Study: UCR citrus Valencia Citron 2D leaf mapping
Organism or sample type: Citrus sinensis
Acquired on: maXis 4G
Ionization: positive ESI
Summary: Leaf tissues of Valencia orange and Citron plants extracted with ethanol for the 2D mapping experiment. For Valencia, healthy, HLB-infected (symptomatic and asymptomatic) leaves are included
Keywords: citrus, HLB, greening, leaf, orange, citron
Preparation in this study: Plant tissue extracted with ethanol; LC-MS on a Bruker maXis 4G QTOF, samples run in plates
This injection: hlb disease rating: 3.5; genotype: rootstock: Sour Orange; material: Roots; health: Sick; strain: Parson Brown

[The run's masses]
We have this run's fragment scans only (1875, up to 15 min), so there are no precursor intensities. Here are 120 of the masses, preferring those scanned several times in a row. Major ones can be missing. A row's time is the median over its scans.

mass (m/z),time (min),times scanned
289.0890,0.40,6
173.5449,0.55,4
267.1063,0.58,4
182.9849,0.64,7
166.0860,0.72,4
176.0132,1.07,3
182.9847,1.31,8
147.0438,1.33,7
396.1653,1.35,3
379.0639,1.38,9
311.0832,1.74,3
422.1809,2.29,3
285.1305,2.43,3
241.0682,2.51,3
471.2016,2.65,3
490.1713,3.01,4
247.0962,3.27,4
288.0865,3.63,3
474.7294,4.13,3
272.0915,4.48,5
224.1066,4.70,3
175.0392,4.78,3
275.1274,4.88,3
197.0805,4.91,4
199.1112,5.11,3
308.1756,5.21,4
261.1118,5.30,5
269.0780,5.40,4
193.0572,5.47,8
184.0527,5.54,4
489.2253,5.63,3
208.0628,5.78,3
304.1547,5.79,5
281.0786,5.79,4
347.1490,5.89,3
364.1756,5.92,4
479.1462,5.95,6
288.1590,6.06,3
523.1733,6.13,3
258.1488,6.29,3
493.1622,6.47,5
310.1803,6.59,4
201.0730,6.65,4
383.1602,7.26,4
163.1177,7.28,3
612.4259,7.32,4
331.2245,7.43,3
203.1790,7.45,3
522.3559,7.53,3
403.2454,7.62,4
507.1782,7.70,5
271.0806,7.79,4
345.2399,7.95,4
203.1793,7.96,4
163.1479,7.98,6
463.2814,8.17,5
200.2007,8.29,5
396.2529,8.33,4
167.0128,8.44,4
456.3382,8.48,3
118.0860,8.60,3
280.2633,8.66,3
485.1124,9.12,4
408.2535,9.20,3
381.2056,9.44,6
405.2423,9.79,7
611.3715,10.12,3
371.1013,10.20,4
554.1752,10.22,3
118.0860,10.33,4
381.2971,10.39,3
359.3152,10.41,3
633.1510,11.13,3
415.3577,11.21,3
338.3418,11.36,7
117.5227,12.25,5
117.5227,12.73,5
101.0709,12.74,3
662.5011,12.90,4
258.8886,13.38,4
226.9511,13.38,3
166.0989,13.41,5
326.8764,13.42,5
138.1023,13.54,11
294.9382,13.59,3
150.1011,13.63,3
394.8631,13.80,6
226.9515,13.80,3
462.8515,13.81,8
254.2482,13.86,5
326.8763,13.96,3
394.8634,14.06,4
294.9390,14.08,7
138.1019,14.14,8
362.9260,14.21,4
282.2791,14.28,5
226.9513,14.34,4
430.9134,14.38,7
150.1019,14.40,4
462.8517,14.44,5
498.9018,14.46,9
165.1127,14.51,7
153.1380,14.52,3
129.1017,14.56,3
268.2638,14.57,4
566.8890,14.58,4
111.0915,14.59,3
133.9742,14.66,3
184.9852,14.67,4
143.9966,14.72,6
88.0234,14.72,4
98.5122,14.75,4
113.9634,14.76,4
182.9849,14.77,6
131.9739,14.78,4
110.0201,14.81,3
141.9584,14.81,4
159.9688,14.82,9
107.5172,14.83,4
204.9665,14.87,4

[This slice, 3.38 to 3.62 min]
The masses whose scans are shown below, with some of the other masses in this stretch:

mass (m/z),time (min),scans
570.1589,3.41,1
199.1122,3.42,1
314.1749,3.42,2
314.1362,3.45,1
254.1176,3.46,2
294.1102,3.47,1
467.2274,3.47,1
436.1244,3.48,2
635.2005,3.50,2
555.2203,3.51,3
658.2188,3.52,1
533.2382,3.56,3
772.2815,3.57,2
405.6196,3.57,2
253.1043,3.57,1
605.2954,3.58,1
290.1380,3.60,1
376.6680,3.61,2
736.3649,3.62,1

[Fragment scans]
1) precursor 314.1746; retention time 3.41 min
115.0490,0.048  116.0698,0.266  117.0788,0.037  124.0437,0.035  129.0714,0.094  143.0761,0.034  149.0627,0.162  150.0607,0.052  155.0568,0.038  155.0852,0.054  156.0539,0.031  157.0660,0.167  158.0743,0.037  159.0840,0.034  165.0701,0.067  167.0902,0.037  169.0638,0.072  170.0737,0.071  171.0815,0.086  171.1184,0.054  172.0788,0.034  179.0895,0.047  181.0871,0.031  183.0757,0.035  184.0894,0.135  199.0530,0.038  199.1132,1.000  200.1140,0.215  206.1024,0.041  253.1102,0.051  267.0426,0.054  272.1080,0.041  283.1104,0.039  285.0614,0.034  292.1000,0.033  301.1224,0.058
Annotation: Best ion formula, uncertain: C19H24NO3+.
Peak formulas, by exact mass: 116.0698 C5H10NO2+ | 155.0852 C12H11+ | 157.0660 C11H9O+ | 165.0701 C13H9+ | 169.0638 C12H9O+ | 171.0815 C12H11O+ | 199.1132 C14H15O+

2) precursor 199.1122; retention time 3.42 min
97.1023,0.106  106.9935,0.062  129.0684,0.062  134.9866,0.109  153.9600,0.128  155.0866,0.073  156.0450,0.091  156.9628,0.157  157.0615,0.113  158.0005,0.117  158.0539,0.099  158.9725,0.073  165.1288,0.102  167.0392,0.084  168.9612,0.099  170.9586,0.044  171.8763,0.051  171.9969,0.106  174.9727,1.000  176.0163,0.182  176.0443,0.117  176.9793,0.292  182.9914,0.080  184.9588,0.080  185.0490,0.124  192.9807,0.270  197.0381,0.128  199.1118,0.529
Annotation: Best ion formula, uncertain: C14H15O+. Possibly formed in the source. Much of the strong signal is not assigned to this ion.

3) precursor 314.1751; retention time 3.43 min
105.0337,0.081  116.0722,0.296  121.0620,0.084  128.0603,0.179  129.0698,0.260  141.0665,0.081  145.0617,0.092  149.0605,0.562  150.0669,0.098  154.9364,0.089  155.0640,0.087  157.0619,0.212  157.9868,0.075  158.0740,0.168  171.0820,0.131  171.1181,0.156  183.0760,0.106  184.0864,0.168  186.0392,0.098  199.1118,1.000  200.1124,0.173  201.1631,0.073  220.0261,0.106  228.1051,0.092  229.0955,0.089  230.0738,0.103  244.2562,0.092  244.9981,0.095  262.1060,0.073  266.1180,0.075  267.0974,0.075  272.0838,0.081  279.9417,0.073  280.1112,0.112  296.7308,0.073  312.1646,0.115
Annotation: Best ion formula, uncertain: C19H24NO3+.
Peak formulas, by exact mass: 105.0337 C7H5O+ | 129.0698 C10H9+ | 149.0605 C9H9O2+ | 171.1181 C13H15+ | 199.1118 C14H15O+ | 201.1631 C15H21+ | 266.1180 C17H16NO2+

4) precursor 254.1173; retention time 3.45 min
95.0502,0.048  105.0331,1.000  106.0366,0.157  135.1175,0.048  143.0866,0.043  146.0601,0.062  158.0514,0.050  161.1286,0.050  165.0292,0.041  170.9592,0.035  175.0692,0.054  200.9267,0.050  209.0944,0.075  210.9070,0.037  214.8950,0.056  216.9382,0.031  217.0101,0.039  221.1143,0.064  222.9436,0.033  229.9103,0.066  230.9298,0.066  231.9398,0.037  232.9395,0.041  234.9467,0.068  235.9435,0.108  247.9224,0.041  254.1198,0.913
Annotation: Best ion formula, uncertain: C16H16NO2+.
Peak formulas, by exact mass: 95.0502 C6H7O+ | 105.0331 C7H5O+ | 143.0866 C11H11+ | 146.0601 C9H8NO+ | 209.0944 C15H13O+ | 254.1198 C16H16NO2+ (precursor)

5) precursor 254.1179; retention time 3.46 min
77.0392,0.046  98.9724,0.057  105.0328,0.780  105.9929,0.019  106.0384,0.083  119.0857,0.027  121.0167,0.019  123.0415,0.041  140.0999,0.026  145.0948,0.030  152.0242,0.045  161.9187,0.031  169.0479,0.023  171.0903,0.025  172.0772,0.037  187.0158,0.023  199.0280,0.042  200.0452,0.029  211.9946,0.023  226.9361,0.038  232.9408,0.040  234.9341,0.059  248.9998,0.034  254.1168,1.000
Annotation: Ion formula C16H16NO2+; adduct and structure open. A better scan would help confirm this.
Peak formulas, by exact mass: 77.0392 C6H5+ | 105.0328 C7H5O+ | 254.1168 C16H16NO2+ (precursor)

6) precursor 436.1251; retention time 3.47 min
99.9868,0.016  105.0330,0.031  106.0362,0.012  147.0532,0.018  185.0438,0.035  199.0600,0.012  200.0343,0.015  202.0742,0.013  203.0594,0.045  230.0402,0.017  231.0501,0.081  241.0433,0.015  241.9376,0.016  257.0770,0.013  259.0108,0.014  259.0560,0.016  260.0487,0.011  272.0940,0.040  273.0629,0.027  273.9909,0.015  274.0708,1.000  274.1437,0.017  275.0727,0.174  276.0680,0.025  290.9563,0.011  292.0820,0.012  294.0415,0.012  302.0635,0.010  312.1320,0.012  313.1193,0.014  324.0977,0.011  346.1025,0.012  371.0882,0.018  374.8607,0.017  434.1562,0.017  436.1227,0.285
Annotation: Likely formula C20H21NO10 ([M+H]+, ion C20H22NO10+).
Peak formulas, by exact mass: 231.0501 C9H11O7+ | 274.0708 C14H12NO5+ | 436.1227 C20H22NO10+ (precursor)

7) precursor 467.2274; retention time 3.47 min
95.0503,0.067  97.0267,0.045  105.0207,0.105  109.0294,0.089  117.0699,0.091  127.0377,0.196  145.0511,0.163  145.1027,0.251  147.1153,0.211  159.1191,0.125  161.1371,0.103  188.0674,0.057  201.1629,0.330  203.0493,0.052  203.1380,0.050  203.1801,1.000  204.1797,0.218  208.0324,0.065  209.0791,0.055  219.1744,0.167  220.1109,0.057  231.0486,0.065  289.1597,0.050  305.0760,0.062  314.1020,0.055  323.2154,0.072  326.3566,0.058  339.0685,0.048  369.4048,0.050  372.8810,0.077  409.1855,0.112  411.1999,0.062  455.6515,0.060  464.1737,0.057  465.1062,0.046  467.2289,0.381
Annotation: Best ion formula, uncertain: C24H35O9+.
Peak formulas, by exact mass: 95.0503 C6H7O+ | 109.0294 C6H5O2+ | 117.0699 C9H9+ | 127.0377 C6H7O3+ | 147.1153 C11H15+ | 201.1629 C15H21+ | 203.1801 C15H23+ | 209.0791 C11H13O4+ | 219.1744 C15H23O+ | 231.0486 C9H11O7+ | 289.1597 C21H21O+ | 339.0685 C15H15O9+ | 409.1855 C21H29O8+ | 411.1999 C21H31O8+ | 467.2289 C24H35O9+ (precursor)

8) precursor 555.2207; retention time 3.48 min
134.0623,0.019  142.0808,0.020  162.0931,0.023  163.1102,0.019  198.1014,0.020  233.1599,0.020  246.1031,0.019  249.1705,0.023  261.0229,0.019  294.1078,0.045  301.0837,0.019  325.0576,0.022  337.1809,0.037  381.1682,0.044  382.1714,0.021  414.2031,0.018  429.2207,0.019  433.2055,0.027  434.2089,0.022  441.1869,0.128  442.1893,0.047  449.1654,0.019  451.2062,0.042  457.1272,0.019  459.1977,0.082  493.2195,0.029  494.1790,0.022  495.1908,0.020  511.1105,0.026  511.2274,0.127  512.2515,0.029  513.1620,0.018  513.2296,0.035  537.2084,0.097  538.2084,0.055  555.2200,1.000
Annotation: Best ion formula, uncertain: C28H36NaO10+.
Peak formulas, by exact mass: 249.1705 C12H25O5+ | 325.0576 C14H13O9+ | 337.1809 C22H25O3+ | 451.2062 C25H32NaO6+ | 493.2195 C27H34NaO7+ | 511.2274 C27H36NaO8+ | 537.2084 C28H34NaO9+ | 555.2200 C28H36NaO10+ (precursor)

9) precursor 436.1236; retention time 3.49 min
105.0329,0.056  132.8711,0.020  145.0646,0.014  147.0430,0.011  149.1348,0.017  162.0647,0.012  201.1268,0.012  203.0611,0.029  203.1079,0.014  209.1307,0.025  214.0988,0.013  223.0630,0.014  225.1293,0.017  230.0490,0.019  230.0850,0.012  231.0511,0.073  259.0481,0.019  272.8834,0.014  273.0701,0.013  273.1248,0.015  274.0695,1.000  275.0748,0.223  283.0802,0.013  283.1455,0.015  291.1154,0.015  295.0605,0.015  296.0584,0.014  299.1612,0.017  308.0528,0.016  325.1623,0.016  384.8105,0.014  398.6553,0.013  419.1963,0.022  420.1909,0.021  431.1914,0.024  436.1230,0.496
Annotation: Likely formula C20H21NO10 ([M+H]+, ion C20H22NO10+).
Peak formulas, by exact mass: 105.0329 C7H5O+ | 231.0511 C9H11O7+ | 274.0695 C14H12NO5+ | 436.1230 C20H22NO10+ (precursor)

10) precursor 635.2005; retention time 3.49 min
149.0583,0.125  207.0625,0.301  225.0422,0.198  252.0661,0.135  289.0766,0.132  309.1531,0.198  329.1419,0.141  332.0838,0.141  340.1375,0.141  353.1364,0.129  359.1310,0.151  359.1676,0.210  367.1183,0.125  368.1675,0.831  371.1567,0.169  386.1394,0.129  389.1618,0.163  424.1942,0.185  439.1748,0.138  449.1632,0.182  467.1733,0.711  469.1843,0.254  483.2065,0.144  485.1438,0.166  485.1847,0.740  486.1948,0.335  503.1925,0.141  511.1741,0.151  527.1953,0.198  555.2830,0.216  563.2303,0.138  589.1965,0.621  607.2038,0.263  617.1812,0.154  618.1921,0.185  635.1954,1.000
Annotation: Mass differences fit CO to 607.2038, CH2O2 to 589.1965. Formula: undetermined. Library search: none.

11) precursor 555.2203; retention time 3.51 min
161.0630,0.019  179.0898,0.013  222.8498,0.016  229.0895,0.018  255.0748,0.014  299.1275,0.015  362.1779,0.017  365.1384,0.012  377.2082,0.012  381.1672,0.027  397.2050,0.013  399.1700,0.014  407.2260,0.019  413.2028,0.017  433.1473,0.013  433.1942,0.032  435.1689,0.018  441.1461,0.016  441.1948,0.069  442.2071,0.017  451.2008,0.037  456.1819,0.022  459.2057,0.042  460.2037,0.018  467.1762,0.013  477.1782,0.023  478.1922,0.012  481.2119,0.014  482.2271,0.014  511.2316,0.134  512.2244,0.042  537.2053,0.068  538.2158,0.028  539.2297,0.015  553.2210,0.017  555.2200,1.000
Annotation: Best ion formula, uncertain: C28H36NaO10+. A better scan would help confirm this.

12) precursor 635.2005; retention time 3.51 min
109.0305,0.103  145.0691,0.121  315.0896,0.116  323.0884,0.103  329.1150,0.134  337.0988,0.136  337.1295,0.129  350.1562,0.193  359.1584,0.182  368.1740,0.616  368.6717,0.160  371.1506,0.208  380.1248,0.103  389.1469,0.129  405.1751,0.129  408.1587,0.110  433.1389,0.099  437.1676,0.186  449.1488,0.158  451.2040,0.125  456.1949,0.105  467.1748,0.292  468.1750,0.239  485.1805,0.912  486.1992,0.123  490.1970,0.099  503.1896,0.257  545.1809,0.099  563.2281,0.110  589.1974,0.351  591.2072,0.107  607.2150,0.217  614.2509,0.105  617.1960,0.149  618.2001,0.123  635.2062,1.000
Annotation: Mass differences fit CO2 to 591.2072, CH2O2 to 589.1974. Formula: undetermined. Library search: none.

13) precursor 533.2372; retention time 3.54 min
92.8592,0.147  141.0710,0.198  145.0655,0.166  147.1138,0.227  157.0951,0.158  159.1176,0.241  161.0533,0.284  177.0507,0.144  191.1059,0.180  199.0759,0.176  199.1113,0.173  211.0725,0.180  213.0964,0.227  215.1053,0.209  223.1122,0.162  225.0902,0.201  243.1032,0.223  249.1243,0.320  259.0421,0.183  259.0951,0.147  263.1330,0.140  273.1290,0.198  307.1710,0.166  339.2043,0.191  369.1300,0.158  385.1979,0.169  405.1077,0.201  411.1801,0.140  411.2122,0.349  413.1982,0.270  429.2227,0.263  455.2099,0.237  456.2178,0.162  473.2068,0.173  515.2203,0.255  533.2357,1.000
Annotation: Best ion formula, uncertain: C28H37O10+. A better scan would help confirm this.
Peak formulas, by exact mass: 141.0710 C11H9+ | 145.0655 C10H9O+ | 159.1176 C12H15+ | 191.1059 C12H15O2+ | 199.0759 C13H11O2+ | 199.1113 C14H15O+ | 213.0964 C7H17O7+ | 215.1053 C14H15O2+ | 223.1122 C16H15O+ | 225.0902 C15H13O2+ | 243.1032 C15H15O3+ | 259.0951 C15H15O4+ | 273.1290 C20H17O+ | 307.1710 C21H23O2+ | 369.1300 C21H21O6+ | 385.1979 C23H29O5+ | 411.1801 C24H27O6+ | 411.2122 C25H31O5+ | 413.1982 C24H29O6+ | 429.2227 C25H33O6+ | 455.2099 C26H31O7+ | 533.2357 C28H37O10+ (precursor)
Possible structures for C28H36O10 [M+H]+ (probability): Nomilinic acid, CC(=O)OC(CC(=O)O)C1(C)C(C(C)(C)O)CC(=O)C2(C)C1CCC1(C)C(c3ccoc3)OC(=O)C3OC312 (28%) | CC(=O)OC(C)(C)C1C(=O)CC2(C)C(CCC3(C)C(c4ccoc4)OC(=O)C4OC432)C1(C)C(O)CC(=O)O (4%) | CC(=O)OC1CC(=O)OCC12C(C(C)(C)O)CC(O)C1(C)C2CCC2(C)C(c3ccoc3)OC(=O)C3OC321 (3%) | none of these (65%)

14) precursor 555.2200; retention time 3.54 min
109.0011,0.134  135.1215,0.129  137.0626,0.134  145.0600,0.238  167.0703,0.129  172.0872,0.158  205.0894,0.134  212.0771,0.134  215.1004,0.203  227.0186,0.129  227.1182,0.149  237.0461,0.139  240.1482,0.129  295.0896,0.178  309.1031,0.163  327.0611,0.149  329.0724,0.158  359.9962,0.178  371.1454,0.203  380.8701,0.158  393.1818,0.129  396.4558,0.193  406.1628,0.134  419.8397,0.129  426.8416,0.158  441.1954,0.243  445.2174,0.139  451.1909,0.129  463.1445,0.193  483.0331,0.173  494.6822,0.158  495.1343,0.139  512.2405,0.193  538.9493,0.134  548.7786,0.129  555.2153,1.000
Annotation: Best ion formula, uncertain: C28H36NaO10+. A better scan would help confirm this. Much of the strong signal is not assigned to this ion.

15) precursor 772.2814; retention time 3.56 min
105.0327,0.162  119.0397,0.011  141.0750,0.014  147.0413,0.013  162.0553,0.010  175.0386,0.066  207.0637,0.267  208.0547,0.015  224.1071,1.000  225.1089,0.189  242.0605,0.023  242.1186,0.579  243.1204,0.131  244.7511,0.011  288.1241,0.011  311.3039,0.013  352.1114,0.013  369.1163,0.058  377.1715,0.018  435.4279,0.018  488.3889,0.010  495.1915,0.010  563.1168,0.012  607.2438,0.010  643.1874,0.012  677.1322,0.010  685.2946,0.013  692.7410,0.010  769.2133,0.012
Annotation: Best ion formula, uncertain: C38H46NO16+.
Peak formulas, by exact mass: 105.0327 C7H5O+ | 175.0386 C10H7O3+ | 207.0637 C11H11O4+ | 224.1071 C15H14NO+ | 242.1186 C15H16NO2+ | 369.1163 C17H21O9+

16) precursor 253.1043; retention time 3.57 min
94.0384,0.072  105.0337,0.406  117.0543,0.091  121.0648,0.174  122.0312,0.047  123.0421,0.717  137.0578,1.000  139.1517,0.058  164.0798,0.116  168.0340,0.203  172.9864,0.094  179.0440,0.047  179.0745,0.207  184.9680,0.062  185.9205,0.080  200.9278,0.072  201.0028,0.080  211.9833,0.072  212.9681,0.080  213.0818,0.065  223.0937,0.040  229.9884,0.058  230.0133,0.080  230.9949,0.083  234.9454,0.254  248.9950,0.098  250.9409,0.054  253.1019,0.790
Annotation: Small ions: 117.0543 C5H9O3+. Formula: undetermined. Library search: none.

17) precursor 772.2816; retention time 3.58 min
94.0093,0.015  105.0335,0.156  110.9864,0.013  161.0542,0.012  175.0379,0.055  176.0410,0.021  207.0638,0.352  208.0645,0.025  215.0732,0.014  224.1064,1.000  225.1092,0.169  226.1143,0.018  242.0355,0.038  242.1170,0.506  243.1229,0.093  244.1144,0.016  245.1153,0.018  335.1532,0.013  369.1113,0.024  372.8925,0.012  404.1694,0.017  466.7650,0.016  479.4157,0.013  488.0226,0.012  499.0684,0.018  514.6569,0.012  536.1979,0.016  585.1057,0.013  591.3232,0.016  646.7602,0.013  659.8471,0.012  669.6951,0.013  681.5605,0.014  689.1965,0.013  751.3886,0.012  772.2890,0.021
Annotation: Best ion formula, uncertain: C38H46NO16+.
Peak formulas, by exact mass: 105.0335 C7H5O+ | 175.0379 C10H7O3+ | 207.0638 C11H11O4+ | 224.1064 C15H14NO+ | 242.1170 C15H16NO2+ | 772.2890 C38H46NO16+ (precursor)

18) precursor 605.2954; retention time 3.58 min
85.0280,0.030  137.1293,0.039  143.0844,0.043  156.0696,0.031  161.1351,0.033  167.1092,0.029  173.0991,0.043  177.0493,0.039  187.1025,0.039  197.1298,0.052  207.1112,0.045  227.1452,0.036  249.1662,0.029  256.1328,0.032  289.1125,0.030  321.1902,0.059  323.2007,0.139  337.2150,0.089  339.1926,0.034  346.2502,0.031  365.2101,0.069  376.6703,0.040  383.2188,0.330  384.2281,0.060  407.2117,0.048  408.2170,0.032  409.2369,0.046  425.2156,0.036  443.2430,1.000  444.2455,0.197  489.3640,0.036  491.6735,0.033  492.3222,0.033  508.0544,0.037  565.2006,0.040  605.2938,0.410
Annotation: Best ion formula, uncertain: C32H45O11+.
Peak formulas, by exact mass: 143.0844 C11H11+ | 321.1902 C15H29O7+ | 323.2007 C22H27O2+ | 337.2150 C23H29O2+ | 365.2101 C24H29O3+ | 383.2188 C24H31O4+ | 409.2369 C26H33O4+ | 443.2430 C26H35O6+ | 605.2938 C32H45O11+ (precursor)
Possible structures for C32H44O11 [M+H]+ (probability): CC(=O)OC1C(c2ccc(=O)oc2)C2(C)CCC3C(CCC4CC(OC5OC(CO)C(O)C(O)C5O)CCC43C)C23OC13 (22%) | CC(=O)OC1CC2(O)C3CCC4=CC(OC5OC(CO)C(O)C(O)C5O)CCC4(C)C3CCC2(C)C1c1ccc(=O)oc1 (7%) | none of these (71%)

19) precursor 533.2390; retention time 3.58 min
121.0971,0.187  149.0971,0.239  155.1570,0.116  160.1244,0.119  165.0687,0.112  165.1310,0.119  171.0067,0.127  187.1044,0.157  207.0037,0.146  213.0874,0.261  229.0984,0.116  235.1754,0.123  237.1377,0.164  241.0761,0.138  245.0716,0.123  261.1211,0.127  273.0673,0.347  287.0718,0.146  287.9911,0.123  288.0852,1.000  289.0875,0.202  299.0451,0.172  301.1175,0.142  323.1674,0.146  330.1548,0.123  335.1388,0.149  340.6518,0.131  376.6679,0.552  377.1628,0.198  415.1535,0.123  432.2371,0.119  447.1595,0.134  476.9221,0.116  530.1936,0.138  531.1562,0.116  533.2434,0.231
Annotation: Ion formula C28H37O10+; adduct and structure open. A better scan would help confirm this. Much of the strong signal is not assigned to this ion.

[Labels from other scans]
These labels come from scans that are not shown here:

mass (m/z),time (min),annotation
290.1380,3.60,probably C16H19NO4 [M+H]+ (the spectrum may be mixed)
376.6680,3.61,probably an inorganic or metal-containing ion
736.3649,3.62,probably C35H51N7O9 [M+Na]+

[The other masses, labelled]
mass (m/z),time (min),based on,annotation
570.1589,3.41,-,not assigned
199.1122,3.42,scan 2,tentatively C14H15O+ (the spectrum may be mixed)
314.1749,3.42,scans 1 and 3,tentatively C19H24NO3+
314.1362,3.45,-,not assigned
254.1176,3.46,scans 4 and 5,tentatively C16H16NO2+
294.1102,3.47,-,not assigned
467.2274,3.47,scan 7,tentatively C24H35O9+
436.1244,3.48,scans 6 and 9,probably C20H21NO10 [M+H]+
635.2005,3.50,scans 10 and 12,not assigned
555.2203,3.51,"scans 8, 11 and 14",tentatively C28H36NaO10+
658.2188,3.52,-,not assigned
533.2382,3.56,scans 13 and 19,tentatively C28H37O10+
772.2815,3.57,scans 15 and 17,tentatively C38H46NO16+
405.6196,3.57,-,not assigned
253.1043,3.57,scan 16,not assigned
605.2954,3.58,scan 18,tentatively C32H45O11+